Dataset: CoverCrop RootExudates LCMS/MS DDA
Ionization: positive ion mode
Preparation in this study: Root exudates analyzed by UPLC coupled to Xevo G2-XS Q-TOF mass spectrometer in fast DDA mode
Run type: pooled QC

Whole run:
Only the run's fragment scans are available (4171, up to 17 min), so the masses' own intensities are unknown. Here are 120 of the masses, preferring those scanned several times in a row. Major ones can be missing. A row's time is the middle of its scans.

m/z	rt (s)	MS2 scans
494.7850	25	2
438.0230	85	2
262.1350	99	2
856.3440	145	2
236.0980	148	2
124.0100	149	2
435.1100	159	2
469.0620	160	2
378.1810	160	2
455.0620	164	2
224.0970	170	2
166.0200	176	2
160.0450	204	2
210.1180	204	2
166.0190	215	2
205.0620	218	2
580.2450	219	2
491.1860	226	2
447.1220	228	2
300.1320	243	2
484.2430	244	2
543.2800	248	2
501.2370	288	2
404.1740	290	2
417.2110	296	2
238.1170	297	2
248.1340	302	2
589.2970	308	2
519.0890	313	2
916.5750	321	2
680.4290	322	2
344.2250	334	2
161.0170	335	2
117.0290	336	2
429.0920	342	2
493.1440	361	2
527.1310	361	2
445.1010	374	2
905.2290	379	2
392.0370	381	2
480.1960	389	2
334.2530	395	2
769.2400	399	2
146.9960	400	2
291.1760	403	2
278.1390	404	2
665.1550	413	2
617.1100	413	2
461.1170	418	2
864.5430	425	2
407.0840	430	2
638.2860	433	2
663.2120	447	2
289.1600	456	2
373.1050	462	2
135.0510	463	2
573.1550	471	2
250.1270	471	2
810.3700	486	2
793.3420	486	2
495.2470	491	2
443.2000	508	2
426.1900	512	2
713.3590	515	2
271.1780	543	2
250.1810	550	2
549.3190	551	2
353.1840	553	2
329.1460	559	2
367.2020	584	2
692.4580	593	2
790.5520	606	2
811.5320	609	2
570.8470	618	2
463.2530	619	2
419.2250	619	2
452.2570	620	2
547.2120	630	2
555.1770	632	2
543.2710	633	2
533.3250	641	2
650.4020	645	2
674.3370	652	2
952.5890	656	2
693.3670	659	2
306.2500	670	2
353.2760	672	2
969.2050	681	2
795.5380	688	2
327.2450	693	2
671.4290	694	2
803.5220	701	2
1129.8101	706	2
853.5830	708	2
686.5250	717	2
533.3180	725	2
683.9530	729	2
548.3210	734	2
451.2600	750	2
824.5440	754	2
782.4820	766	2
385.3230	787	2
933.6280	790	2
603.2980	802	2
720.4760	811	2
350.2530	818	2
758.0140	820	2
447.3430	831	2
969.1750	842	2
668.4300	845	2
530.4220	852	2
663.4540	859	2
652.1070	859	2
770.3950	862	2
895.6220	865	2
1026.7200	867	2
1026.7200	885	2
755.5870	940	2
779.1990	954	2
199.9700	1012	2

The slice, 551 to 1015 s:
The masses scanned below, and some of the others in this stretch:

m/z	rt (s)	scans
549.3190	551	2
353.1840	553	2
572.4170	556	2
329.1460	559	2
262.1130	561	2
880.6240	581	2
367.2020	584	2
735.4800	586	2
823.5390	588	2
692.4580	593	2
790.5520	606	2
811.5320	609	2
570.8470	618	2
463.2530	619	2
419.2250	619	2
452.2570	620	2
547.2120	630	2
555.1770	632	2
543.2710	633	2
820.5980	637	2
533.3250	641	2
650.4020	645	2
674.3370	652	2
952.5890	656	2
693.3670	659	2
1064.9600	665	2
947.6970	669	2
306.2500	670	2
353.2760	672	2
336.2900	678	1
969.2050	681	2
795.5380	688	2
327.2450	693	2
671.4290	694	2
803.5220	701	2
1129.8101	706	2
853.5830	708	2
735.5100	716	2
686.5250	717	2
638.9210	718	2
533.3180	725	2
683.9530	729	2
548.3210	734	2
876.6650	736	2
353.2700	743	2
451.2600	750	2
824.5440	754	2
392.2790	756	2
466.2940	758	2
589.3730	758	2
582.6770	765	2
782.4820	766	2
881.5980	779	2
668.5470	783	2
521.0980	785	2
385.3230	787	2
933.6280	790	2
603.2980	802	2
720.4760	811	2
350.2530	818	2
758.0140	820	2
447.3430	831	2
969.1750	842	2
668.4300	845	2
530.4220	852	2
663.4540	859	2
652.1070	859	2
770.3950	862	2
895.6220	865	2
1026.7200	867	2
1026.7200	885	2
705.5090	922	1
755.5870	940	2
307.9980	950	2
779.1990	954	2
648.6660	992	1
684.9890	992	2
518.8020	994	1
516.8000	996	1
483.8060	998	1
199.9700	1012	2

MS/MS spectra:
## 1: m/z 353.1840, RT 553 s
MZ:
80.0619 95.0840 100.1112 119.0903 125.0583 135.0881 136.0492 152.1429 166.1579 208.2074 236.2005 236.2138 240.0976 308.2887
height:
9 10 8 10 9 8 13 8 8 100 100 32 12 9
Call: Tentative composition C21H25N2O3+. A better scan would help confirm this. Some main peaks are unassigned, so the spectrum may be mixed.

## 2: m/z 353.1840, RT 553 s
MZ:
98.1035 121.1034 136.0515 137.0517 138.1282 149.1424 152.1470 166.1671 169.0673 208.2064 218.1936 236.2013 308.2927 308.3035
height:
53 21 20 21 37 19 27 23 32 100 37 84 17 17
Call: Tentative composition C21H25N2O3+. A better scan would help confirm this. Some main peaks are unassigned, so the spectrum may be mixed.

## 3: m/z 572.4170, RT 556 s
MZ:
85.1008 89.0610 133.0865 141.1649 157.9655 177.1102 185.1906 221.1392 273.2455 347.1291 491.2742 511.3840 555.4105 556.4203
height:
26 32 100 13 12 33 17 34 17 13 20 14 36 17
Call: Tentative composition C31H58NO8+.

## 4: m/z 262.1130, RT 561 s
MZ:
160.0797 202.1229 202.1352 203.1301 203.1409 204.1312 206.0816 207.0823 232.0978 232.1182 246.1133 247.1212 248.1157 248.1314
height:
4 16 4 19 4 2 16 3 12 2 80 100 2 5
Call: Reads as calcium adduct ion (CaC10H24NO2S+).

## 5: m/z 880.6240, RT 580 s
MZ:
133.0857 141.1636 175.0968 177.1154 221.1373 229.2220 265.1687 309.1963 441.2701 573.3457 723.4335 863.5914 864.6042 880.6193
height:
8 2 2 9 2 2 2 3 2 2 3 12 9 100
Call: Precursor loses NH3 to 863.5914. The ion is C42H90NO17+. Class: Organooxygen compounds. A better scan would help confirm this.

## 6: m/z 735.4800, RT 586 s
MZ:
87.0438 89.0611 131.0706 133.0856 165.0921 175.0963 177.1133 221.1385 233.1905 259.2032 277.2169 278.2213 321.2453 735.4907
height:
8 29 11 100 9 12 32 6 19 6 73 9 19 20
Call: [M+H]+ of C38H70O13; a weak lead is CCCCCCCCc1ccc(OCCOCCOCCOCCOCCOCCOCCOCCOCCOCCOCCOCCO)cc1 or something close to it.

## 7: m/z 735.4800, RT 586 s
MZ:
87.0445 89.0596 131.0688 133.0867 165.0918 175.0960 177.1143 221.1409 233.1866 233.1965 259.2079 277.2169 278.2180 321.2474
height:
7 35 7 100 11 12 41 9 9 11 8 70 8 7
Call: [M+H]+ of C38H70O13; a weak lead is CCCCCCCCc1ccc(OCCOCCOCCOCCOCCOCCOCCOCCOCCOCCOCCOCCO)cc1 or something close to it.

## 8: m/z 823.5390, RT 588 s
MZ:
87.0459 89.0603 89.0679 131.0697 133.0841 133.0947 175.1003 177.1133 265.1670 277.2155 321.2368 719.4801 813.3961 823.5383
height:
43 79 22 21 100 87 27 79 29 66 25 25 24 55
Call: Tentative composition C42H79O15+. Another ion of the same compound would help confirm this.

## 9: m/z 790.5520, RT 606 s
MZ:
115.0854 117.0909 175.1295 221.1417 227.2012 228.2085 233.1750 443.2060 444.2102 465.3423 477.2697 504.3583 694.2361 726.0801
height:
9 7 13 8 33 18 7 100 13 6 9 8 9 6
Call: Tentative composition C38H80NO15+. A better scan would help confirm this.

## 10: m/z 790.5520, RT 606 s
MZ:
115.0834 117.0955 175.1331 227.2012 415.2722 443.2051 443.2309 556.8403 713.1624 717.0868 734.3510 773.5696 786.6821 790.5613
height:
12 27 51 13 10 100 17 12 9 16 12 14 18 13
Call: The ion is C38H80NO15+. A better scan would help confirm this. Some main peaks are unassigned, so the spectrum may be mixed.

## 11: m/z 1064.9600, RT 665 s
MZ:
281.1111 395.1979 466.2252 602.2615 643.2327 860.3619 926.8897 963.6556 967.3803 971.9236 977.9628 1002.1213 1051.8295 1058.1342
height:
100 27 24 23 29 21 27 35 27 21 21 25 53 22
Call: Tentative composition C69H126NO6+.

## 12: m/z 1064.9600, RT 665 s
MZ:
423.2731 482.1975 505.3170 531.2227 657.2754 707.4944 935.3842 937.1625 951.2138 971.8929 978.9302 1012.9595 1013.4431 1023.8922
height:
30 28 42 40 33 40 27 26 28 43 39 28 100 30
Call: Tentative composition C69H126NO6+.

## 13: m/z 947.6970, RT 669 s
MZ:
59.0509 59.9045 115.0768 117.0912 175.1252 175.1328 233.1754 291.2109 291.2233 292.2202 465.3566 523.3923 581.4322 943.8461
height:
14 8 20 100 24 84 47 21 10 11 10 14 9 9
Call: Likely CC(O)COC(C)COC(C)COC(C)COC(C)COC(C)COC(C)COC(C)COC(C)COC(C)COC(C)COC(C)COC(C)COC(C)COC(C)COC(C)CO (C48H98O17, [M+H]+).
Candidates for C48H98O17 [M+H]+, with the chance of each:
- CC(O)COC(C)COC(C)COC(C)COC(C)COC(C)COC(C)COC(C)COC(C)COC(C)COC(C)COC(C)COC(C)COC(C)COC(C)COC(C)CO 0.73
- other 0.27

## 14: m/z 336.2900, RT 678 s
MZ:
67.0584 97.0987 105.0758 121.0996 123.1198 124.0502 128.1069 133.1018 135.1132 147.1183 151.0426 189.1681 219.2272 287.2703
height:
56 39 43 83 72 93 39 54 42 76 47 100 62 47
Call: Tentative composition C21H38NO2+.

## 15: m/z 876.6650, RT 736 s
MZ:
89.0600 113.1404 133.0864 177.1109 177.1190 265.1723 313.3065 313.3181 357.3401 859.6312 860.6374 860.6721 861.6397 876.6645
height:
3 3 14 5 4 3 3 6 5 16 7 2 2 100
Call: Tentative composition C44H94NO15+.

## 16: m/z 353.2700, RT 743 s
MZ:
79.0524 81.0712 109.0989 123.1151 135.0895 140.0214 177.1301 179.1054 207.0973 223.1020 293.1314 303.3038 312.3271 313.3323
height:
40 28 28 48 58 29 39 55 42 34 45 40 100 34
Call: Tentative composition C21H37O4+. This spectrum alone may not be enough to confirm it. Some main peaks are unassigned, so the spectrum may be mixed.

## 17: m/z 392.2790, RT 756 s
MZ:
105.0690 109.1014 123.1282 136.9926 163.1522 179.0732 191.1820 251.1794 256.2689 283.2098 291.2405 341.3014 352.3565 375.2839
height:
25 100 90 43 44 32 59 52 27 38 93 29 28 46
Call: Tentative composition C23H38NO4+.

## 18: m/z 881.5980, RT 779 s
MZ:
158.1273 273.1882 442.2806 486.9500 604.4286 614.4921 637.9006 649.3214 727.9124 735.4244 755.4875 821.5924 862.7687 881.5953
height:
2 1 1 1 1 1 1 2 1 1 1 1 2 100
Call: Tentative composition C44H90KO14+. Another ion of the same compound would help confirm this.

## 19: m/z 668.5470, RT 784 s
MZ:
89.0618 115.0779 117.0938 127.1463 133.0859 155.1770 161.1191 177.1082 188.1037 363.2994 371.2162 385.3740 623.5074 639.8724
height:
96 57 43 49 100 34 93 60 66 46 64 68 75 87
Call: Tentative composition C39H74NO7+.

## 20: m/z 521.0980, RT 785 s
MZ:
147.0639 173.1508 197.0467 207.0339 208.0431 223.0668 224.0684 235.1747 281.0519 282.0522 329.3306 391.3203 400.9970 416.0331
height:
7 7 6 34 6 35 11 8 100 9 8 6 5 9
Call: Reads as siloxane background ion.

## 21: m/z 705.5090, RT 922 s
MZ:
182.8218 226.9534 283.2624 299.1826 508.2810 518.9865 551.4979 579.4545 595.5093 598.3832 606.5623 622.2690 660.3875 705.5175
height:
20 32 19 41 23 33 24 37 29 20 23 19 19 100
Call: Tentative composition C38H74O9P+.

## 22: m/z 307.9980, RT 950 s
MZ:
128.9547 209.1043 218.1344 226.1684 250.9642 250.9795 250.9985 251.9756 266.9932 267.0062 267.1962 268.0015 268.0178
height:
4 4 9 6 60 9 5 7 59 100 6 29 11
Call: Reads as siloxane background ion. A better scan would help confirm this.

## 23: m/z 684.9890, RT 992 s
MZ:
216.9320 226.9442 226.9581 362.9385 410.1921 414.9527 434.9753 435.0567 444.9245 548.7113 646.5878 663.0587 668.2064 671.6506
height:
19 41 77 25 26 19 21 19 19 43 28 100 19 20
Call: Reads as inorganic or metal-containing ion.

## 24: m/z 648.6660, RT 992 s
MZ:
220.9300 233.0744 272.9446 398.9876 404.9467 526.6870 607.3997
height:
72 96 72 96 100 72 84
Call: Reads as inorganic or metal-containing ion.

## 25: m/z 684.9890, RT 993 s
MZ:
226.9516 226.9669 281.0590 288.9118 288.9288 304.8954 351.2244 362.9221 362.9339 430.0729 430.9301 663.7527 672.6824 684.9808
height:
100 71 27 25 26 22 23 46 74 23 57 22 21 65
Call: Reads as inorganic or metal-containing ion.

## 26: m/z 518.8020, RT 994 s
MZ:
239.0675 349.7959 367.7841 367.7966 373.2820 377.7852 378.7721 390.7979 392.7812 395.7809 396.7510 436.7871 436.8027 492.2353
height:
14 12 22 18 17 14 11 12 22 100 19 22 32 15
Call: Reads as inorganic or metal-containing ion.

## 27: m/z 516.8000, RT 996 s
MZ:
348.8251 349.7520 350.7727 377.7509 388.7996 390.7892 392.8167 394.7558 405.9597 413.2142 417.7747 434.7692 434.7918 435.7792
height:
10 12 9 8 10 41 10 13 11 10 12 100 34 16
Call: Reads as inorganic or metal-containing ion.

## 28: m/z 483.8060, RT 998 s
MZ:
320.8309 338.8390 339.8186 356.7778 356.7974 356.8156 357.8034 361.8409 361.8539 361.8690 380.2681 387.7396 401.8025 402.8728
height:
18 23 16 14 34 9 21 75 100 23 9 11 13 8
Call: Reads as inorganic or metal-containing ion.

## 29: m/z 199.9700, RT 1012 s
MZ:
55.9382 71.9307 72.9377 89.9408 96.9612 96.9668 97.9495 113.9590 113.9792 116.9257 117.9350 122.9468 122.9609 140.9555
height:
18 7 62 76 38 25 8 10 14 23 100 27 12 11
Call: Reads as inorganic or metal-containing ion.

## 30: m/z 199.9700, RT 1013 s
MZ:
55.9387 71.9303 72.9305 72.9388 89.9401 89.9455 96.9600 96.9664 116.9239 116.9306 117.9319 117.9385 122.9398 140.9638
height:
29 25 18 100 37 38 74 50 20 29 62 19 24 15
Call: Reads as inorganic or metal-containing ion.

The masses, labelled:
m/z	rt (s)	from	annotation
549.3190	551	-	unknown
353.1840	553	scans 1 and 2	tentatively C21H25N2O3+ (the spectrum may be mixed)
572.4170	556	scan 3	tentatively C31H58NO8+
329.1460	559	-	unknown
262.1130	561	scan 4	probably a calcium adduct ion
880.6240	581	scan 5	probably C42H90NO17+
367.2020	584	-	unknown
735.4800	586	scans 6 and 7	tentatively CCCCCCCCc1ccc(OCCOCCOCCOCCOCCOCCOCCOCCOCCOCCOCCOCCO)cc1 or an isomer, C38H70O13 [M+H]+, usually a lab contaminant
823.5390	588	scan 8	tentatively C42H79O15+
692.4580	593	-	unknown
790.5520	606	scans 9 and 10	tentatively C38H80NO15+
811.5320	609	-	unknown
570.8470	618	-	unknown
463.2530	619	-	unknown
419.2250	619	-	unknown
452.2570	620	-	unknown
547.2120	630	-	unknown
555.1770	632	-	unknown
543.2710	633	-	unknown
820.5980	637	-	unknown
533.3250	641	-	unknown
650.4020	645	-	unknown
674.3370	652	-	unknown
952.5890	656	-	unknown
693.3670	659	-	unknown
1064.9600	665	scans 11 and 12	tentatively C69H126NO6+
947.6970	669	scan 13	likely CC(O)COC(C)COC(C)COC(C)COC(C)COC(C)COC(C)COC(C)COC(C)COC(C)COC(C)COC(C)COC(C)COC(C)COC(C)COC(C)CO, C48H98O17 [M+H]+, usually a lab contaminant
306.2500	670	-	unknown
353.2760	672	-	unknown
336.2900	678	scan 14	tentatively C21H38NO2+
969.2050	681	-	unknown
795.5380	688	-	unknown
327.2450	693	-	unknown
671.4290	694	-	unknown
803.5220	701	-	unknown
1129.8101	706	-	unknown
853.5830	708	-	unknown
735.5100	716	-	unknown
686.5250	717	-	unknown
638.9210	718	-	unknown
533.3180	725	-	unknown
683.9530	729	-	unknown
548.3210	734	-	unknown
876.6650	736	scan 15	tentatively C44H94NO15+
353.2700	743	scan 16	tentatively C21H37O4+ (the spectrum may be mixed)
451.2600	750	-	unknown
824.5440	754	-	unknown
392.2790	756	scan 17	tentatively C23H38NO4+
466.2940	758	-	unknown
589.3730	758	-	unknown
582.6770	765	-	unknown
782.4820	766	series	likely an ethoxylated polymer, in a series 44.026 Da apart in neutral mass
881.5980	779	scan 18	tentatively C44H90KO14+
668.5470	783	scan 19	tentatively C39H74NO7+
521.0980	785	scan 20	probably a siloxane background ion
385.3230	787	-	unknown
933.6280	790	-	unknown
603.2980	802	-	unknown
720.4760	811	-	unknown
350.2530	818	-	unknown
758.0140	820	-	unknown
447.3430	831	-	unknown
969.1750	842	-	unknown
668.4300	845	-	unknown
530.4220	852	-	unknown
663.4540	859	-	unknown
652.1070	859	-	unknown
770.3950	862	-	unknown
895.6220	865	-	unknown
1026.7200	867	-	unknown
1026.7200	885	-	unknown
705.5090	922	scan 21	tentatively C38H74O9P+
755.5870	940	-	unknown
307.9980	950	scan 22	probably a siloxane background ion
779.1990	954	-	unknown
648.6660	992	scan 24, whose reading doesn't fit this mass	unknown
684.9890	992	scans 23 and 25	probably an inorganic or metal-containing ion
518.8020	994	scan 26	probably an inorganic or metal-containing ion
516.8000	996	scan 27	probably an inorganic or metal-containing ion
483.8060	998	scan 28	probably an inorganic or metal-containing ion
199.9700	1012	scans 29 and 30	probably an inorganic or metal-containing ion